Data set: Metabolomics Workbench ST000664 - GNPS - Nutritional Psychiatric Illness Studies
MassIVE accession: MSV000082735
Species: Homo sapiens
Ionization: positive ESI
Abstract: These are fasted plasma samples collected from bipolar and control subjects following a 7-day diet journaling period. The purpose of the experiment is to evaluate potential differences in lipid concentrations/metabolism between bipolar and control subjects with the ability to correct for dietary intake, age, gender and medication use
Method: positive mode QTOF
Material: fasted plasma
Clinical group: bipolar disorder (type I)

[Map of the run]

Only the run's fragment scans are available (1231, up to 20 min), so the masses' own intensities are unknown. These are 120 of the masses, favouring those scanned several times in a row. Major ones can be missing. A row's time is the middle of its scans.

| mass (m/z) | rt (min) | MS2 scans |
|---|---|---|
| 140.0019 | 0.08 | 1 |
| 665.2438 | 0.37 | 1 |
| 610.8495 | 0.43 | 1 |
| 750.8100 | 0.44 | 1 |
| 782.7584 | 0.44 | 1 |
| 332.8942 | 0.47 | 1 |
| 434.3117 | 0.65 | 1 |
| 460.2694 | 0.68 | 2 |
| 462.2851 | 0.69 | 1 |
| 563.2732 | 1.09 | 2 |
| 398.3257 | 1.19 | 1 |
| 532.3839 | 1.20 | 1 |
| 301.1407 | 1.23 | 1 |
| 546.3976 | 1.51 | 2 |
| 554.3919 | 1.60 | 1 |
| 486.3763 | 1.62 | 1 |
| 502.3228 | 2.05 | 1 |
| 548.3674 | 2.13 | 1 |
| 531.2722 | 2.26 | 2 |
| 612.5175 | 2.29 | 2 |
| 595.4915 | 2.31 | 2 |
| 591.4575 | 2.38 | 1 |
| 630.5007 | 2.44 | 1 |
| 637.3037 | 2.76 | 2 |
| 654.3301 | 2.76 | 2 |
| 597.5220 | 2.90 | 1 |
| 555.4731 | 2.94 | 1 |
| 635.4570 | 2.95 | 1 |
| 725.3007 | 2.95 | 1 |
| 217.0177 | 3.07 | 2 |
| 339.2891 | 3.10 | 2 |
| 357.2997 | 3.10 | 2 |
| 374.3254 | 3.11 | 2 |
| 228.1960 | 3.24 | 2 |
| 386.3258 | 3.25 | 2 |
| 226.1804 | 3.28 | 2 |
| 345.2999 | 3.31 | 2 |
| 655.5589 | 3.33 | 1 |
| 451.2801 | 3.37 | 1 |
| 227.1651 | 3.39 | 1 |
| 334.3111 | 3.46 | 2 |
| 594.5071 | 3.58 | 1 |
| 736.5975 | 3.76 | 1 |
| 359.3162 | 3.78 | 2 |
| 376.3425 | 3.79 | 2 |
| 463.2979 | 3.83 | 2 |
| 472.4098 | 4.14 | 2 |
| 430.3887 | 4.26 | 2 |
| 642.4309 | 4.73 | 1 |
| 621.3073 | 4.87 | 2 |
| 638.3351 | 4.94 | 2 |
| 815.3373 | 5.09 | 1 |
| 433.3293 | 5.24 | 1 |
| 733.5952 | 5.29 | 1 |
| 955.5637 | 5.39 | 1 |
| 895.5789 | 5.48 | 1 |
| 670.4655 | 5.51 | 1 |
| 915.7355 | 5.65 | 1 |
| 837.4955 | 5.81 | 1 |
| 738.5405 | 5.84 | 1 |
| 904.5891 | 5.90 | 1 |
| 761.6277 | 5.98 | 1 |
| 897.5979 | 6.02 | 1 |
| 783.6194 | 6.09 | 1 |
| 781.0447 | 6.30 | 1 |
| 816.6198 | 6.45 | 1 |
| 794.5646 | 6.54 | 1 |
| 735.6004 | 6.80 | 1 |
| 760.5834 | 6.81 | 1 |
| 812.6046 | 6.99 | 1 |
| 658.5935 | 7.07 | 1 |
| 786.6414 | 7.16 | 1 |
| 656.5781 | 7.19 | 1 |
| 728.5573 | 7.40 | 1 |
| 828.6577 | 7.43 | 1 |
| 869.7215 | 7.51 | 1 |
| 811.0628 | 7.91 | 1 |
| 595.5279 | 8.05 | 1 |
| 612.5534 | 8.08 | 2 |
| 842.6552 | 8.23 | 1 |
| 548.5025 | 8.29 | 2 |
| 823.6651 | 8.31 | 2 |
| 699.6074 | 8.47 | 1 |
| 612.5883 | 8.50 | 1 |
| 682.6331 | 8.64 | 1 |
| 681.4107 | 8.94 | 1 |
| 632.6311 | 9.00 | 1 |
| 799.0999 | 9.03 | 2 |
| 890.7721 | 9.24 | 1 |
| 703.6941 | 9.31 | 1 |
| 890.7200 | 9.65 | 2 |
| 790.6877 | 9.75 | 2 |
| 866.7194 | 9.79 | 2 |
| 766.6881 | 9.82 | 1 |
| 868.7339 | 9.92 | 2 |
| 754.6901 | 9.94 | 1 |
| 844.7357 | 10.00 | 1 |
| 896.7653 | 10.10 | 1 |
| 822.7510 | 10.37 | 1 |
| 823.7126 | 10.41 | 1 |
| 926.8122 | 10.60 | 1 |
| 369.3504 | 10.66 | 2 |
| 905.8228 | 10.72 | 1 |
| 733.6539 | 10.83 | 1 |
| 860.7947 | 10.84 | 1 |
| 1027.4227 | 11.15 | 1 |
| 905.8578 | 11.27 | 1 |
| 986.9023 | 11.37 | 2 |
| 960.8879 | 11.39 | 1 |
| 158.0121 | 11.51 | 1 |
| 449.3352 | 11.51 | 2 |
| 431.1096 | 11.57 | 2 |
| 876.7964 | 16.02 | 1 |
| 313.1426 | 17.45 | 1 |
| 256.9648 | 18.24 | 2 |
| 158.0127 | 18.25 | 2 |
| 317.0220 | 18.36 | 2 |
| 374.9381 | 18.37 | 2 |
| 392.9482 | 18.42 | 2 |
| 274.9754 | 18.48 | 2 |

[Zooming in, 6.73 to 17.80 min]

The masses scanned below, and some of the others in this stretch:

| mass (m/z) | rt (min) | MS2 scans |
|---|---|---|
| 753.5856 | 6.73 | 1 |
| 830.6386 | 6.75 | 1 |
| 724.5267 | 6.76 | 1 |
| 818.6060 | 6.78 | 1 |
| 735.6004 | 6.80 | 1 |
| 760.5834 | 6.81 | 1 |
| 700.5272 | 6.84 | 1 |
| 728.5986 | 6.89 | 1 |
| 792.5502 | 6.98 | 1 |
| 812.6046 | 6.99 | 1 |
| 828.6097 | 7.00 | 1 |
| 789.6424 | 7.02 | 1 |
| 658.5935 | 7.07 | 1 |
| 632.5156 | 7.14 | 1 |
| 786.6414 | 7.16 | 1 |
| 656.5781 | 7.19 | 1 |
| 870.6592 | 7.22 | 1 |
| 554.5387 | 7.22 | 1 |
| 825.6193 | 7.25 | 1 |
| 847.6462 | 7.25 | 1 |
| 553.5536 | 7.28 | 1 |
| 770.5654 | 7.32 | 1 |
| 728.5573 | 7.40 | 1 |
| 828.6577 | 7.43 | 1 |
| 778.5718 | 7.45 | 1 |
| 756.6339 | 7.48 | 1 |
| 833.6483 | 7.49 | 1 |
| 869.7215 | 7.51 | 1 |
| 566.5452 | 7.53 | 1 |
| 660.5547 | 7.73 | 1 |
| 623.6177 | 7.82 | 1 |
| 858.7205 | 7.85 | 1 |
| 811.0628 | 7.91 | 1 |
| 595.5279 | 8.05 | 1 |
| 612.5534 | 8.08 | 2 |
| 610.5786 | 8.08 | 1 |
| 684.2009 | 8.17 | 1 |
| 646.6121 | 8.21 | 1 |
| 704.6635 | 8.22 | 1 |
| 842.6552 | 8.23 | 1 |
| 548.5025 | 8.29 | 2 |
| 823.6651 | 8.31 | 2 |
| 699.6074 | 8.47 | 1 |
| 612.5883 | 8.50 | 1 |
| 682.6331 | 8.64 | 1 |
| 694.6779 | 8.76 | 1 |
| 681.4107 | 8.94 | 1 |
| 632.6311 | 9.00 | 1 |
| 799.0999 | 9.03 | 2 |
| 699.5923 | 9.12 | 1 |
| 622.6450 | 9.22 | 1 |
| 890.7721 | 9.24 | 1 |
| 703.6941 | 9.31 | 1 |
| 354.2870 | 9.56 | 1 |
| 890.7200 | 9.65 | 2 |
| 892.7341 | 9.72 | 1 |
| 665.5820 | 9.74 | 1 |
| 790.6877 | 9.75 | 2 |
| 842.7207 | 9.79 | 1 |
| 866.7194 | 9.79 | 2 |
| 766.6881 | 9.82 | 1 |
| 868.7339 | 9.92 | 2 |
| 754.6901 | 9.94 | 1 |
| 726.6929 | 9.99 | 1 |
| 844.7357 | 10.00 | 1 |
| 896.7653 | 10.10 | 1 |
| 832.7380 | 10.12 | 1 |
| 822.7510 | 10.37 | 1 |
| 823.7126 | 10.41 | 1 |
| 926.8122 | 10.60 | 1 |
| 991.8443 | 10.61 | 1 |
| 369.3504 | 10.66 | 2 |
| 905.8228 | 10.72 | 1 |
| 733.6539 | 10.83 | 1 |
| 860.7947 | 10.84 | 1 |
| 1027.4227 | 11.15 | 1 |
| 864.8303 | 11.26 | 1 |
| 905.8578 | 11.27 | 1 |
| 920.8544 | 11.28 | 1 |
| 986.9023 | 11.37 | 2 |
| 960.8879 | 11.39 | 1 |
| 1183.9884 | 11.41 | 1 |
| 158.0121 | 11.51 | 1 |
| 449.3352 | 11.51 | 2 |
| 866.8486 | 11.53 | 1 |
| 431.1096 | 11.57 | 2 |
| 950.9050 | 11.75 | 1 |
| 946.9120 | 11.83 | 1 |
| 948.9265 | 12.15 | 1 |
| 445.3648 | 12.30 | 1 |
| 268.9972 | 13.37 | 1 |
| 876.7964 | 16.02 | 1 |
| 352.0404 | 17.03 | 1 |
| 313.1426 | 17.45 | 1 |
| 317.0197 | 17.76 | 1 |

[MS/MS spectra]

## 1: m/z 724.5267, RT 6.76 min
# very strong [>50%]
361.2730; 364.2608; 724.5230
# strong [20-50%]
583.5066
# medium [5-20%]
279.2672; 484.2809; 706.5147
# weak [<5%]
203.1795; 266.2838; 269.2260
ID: Lipid PE O-36:5 (C41H74NO7P, [M+H]+), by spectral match. Sum composition; the individual chains are not resolved.
Peak assignments:
  724.5230: precursor
  706.5147: C41H73NO6P+ (loss of H2O)
  484.2809: C25H43NO6P+
  364.2608: C18H39NO4P+
  361.2730: C23H37O3+
  279.2672: C19H35O+
  269.2260: C20H29+
  266.2838: C18H36N+
  203.1795: C15H23+

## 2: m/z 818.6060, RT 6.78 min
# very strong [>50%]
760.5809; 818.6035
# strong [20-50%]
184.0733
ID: Likely formula C48H84NO7P ([M+H]+, ion C48H85NO7P+).
Peak assignments:
  818.6035: precursor
  184.0733: C5H15NO4P+

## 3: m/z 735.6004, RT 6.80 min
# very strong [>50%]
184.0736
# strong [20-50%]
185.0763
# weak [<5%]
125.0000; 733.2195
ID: Candidate ion formulas, none certain: C40H84N2O7P+ 0.10. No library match.

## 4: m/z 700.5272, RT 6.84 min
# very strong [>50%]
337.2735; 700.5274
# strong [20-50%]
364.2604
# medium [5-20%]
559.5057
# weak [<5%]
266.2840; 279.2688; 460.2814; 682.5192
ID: A weak lead: PE O-34:3, C39H74NO7P, [M+H]+.
Peak assignments:
  700.5274: precursor
  460.2814: C23H43NO6P+
  364.2604: C18H39NO4P+
  337.2735: C21H37O3+
  279.2688: C19H35O+

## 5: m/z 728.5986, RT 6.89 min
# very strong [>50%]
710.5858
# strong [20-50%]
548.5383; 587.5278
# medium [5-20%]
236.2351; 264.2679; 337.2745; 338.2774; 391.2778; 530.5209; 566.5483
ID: The ion is C42H82NO8+.

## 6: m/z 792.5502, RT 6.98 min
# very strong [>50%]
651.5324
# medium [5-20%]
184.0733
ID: Best ion formula, uncertain: C45H79NO8P+.

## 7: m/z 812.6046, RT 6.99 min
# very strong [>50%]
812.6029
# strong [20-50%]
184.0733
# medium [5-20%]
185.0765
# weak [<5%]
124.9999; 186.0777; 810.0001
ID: Probably PC 38:4, C46H84NO8P, as [M+H]+. What was isolated is the M+2 isotope of that ion.

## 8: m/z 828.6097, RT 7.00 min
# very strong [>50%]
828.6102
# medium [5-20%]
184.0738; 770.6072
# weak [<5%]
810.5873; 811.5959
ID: A weak lead: PC 38:3;O, C46H86NO9P, [M+H]+.
Peak assignments:
  828.6102: precursor
  770.6072: C44H85NO7P+ (loss of C2H2O2)
  184.0738: C5H15NO4P+

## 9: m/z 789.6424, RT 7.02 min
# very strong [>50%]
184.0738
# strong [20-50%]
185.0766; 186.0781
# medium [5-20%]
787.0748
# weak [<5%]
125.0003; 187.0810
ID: Best ion formula, uncertain: C44H90N2O7P+. A better scan would help confirm this.
Peak assignments:
  184.0738: C5H15NO4P+

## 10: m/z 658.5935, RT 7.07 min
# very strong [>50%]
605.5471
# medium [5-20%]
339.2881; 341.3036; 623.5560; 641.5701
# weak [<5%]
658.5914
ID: The ion is C39H80NO6+.

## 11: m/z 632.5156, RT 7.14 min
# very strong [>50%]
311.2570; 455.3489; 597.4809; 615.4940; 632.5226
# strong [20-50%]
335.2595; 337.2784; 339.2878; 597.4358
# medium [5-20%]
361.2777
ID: Losses from the precursor: NH3 to 615.4940, H2O + NH3 to 597.4809. No formula scored well. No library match.

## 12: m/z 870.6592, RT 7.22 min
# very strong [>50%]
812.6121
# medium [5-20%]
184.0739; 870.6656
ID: Best ion formula, uncertain: C49H93NO9P+. Another ion of the same compound would help confirm this.

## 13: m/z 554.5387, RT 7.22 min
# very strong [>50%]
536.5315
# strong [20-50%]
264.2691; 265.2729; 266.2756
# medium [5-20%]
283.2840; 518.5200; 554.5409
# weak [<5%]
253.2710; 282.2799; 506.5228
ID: Best ion formula, uncertain: C35H70NO3+. What was isolated is the M+2 isotope of that ion.

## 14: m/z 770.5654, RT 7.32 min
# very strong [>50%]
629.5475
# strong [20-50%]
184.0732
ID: The ion is C43H81NO8P+. Likely class: Glycerophospholipids.
Peak assignments:
  184.0732: C5H15NO4P+

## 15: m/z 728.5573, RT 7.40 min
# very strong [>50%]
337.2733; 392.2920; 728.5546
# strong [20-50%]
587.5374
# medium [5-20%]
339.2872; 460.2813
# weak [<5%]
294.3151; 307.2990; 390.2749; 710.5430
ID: C41H78NO7P, seen as [M+H]+: PE O-36:3.
Peak assignments:
  728.5546: precursor
  392.2920: C20H43NO4P+
  337.2733: C21H37O3+
  307.2990: C21H39O+
  294.3151: C20H40N+

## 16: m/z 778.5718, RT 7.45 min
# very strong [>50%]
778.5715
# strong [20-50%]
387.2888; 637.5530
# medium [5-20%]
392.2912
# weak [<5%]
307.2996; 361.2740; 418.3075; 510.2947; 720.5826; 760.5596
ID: A weak lead: PE O-40:6, C45H80NO7P, [M+H]+.
Peak assignments:
  778.5715: precursor
  418.3075: C22H45NO4P+
  392.2912: C20H43NO4P+
  387.2888: C25H39O3+
  361.2740: C23H37O3+

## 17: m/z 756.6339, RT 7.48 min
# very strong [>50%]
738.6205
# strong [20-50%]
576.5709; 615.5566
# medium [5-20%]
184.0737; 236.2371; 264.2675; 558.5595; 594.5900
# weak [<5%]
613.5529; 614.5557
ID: The ion is C44H86NO8+.
Peak assignments:
  615.5566: C37H75O6+
  613.5529: C41H73O3+
  576.5709: C38H74NO2+
  558.5595: C38H72NO+
  264.2675: C18H34N+
  236.2371: C16H30N+

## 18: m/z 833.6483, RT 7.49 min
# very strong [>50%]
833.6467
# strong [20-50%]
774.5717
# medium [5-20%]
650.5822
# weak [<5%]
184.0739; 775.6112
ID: The ion is C47H91N2NaO6P+.

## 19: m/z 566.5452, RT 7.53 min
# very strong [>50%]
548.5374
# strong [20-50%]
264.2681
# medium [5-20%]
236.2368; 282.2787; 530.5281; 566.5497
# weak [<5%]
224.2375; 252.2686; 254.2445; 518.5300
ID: Fragments are those of a ceramide. Mass fits Cer 36:1;O2, C36H71NO3, as [M+H]+.
Peak assignments:
  566.5497: precursor
  530.5281: C36H68NO+ (loss of 2 H2O)
  282.2787: C18H36NO+
  264.2681: C18H34N+
  236.2368: C16H30N+

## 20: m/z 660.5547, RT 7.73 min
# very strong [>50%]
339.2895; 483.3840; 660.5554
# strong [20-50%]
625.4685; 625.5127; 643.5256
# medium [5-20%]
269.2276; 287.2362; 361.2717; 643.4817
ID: The ion is C41H74NO5+.

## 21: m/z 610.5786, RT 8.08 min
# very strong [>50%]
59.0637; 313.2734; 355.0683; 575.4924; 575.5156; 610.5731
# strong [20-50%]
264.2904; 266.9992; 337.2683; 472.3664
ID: Best ion formula, uncertain: C38H76NO4+. A better scan would help confirm this.

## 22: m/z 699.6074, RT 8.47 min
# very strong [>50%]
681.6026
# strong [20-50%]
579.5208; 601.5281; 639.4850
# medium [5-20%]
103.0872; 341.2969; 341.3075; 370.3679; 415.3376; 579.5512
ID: Best ion formula, uncertain: C42H83O7+. Another ion of the same compound would help confirm this.

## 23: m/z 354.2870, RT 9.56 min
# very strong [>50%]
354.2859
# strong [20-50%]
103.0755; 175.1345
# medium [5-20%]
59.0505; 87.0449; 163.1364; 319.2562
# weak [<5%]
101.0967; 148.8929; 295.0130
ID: Likely formula C17H36O6 ([M+NH4]+, ion C17H40NO6+).
Structure candidates for C17H36O6 [M+NH4]+, most likely first:
  36% CCCCOCCOCCOCOCCOCCOCCCC
  64% none of these
Peak assignments:
  354.2859: precursor
  175.1345: C9H19O3+
  103.0755: C5H11O2+
  101.0967: C6H13O+
  87.0449: C4H7O2+
  59.0505: C3H7O+

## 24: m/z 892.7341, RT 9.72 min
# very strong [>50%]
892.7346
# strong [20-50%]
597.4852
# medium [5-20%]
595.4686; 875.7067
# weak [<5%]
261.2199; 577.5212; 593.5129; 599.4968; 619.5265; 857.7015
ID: The ion is C57H98NO6+.

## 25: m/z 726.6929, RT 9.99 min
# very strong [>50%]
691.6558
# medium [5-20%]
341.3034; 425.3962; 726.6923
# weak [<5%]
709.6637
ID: The ion is C45H92NO5+.

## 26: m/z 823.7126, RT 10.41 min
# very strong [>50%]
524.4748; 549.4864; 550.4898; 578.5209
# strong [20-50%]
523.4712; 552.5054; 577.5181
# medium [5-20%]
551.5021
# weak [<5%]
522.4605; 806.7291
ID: No formula scored well. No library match. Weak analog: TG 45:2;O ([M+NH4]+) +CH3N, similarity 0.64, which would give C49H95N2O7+.

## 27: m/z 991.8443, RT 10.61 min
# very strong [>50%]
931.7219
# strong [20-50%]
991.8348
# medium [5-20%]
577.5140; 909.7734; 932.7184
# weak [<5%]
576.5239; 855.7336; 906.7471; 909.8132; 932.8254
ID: Best ion formula, uncertain: C63H111N2O6+. Another ion of the same compound would help confirm this. Much of the strong signal is not assigned to this ion.

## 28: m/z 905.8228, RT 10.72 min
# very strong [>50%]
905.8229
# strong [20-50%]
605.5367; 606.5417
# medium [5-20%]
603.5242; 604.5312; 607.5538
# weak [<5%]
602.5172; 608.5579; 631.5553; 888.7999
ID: Losses from the precursor: NH3 to 888.7999. No formula scored well. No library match. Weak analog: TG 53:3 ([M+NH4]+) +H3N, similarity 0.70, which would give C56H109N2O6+.

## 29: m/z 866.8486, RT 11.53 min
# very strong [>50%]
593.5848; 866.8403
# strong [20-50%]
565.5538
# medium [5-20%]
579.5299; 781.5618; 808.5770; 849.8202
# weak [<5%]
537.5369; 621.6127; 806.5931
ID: No formula scored well. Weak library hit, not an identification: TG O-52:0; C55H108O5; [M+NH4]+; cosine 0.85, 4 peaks.

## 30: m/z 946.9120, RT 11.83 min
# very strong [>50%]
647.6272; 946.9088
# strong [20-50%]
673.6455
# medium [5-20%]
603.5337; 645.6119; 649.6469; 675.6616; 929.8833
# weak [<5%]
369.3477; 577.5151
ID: No formula scored well. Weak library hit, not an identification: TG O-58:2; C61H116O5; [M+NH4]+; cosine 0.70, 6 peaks.

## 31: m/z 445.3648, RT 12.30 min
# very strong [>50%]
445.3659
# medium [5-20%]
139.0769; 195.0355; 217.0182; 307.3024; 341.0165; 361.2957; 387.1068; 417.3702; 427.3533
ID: Best ion formula, uncertain: C29H49O3+. This spectrum alone may not be enough to confirm it.

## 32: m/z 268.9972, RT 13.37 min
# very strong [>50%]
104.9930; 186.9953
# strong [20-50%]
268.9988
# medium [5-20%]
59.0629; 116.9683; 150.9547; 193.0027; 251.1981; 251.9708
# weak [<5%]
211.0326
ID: Likely salt cluster ion: C6H9O6Na4+.

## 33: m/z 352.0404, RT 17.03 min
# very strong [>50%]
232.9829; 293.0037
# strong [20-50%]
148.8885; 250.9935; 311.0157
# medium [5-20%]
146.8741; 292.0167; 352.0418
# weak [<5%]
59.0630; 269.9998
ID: Candidate ion formulas, none certain: C14H14N3O4S2+ 0.40. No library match.

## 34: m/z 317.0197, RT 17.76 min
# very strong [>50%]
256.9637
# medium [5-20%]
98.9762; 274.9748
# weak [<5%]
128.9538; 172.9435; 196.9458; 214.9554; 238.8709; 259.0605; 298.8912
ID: Reads as inorganic or metal-containing ion.

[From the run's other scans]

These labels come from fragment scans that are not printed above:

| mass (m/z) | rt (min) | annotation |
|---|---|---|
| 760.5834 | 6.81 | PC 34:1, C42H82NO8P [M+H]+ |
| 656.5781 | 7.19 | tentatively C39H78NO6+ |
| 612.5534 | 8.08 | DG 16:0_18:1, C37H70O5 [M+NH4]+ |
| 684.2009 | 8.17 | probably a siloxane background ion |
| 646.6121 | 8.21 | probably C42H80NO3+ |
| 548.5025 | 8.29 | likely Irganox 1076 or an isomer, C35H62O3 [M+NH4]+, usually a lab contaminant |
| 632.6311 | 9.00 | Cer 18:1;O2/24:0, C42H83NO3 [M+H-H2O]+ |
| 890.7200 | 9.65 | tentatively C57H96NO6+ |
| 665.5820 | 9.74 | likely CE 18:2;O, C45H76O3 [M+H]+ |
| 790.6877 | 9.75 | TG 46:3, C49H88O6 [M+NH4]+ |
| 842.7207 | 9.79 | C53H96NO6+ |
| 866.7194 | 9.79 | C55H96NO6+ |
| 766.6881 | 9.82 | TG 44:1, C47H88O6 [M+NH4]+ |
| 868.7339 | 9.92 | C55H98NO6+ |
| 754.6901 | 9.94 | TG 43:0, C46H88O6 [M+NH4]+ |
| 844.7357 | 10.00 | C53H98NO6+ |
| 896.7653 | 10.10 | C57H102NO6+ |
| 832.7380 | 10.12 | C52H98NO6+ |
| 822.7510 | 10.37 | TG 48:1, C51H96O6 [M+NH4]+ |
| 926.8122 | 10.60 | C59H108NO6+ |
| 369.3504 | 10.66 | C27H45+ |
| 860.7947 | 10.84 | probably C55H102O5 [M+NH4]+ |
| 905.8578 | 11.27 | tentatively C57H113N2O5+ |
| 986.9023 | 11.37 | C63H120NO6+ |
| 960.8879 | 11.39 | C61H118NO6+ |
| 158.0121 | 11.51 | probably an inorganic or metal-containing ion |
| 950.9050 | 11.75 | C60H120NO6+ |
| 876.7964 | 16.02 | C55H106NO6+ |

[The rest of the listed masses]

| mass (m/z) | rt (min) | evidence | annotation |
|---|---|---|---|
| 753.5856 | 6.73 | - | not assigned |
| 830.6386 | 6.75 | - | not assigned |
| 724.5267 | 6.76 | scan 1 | putatively PE O-36:5, C41H74NO7P [M+H]+ |
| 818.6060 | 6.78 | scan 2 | probably C48H84NO7P [M+H]+ |
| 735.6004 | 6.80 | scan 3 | not assigned |
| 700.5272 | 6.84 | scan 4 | tentatively PE O-34:3, C39H74NO7P [M+H]+ |
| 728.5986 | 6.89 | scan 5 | probably C42H82NO8+ |
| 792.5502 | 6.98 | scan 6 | tentatively C45H79NO8P+ |
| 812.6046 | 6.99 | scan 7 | perhaps an isotope peak of C46H85NO8P+ |
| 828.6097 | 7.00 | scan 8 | tentatively PC 38:3;O, C46H86NO9P [M+H]+ |
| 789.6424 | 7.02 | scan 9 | tentatively C44H90N2O7P+ |
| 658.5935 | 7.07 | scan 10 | probably C39H80NO6+ |
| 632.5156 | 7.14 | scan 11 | not assigned |
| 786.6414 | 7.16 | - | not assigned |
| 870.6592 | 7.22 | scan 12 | tentatively C49H93NO9P+ |
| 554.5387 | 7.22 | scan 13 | perhaps an isotope peak of C35H70NO3+ |
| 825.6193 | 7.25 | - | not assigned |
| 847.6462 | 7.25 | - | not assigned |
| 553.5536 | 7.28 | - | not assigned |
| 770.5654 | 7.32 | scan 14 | C43H81NO8P+ |
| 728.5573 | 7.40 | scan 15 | putatively PE O-36:3, C41H78NO7P [M+H]+ |
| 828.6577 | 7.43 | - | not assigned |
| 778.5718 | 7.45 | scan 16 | tentatively PE O-40:6, C45H80NO7P [M+H]+ |
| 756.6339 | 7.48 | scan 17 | C44H86NO8+ |
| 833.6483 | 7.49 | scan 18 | probably C47H91N2NaO6P+ |
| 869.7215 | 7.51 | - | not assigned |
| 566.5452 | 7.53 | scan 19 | Cer 36:1;O2, C36H71NO3 [M+H]+ |
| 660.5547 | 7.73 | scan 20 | probably C41H74NO5+ |
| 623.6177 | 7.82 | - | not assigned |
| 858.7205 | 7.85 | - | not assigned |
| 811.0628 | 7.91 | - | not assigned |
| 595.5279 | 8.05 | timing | probably [M+H]+ of the molecule that gives 612.5534 (DG 16:0_18:1) |
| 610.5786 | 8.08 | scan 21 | tentatively C38H76NO4+ |
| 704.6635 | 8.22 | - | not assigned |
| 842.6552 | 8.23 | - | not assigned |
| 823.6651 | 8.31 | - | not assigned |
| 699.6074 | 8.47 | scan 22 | tentatively C42H83O7+ |
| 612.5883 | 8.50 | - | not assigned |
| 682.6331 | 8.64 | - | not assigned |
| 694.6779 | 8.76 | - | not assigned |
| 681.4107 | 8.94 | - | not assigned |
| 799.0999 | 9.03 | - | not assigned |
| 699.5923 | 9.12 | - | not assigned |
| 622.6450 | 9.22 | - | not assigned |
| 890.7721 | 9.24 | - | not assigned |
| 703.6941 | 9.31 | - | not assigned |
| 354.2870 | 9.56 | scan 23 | probably C17H36O6 [M+NH4]+ |
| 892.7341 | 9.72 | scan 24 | probably C57H98NO6+ |
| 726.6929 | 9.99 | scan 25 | probably C45H92NO5+ |
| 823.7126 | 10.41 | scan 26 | not assigned |
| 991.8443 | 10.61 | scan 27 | tentatively C63H111N2O6+ (the spectrum may be mixed) |
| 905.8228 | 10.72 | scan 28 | not assigned |
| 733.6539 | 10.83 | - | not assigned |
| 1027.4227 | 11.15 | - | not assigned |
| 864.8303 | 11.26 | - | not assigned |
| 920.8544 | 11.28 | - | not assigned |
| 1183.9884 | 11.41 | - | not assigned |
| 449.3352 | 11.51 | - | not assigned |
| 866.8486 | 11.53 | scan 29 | not assigned |
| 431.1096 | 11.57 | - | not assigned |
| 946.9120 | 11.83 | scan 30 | not assigned |
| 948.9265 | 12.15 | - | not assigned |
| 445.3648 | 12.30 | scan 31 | tentatively C29H49O3+ |
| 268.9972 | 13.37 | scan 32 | probably a salt cluster ion |
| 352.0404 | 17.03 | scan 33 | not assigned |
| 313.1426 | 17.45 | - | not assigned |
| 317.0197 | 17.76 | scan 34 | probably an inorganic or metal-containing ion |

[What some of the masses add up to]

- At 8.08 min, 2 masses probably come from one molecule, DG 16:0_18:1 (C37H70O5): 612.5534 [M+NH4]+ and 595.5279 [M+H]+.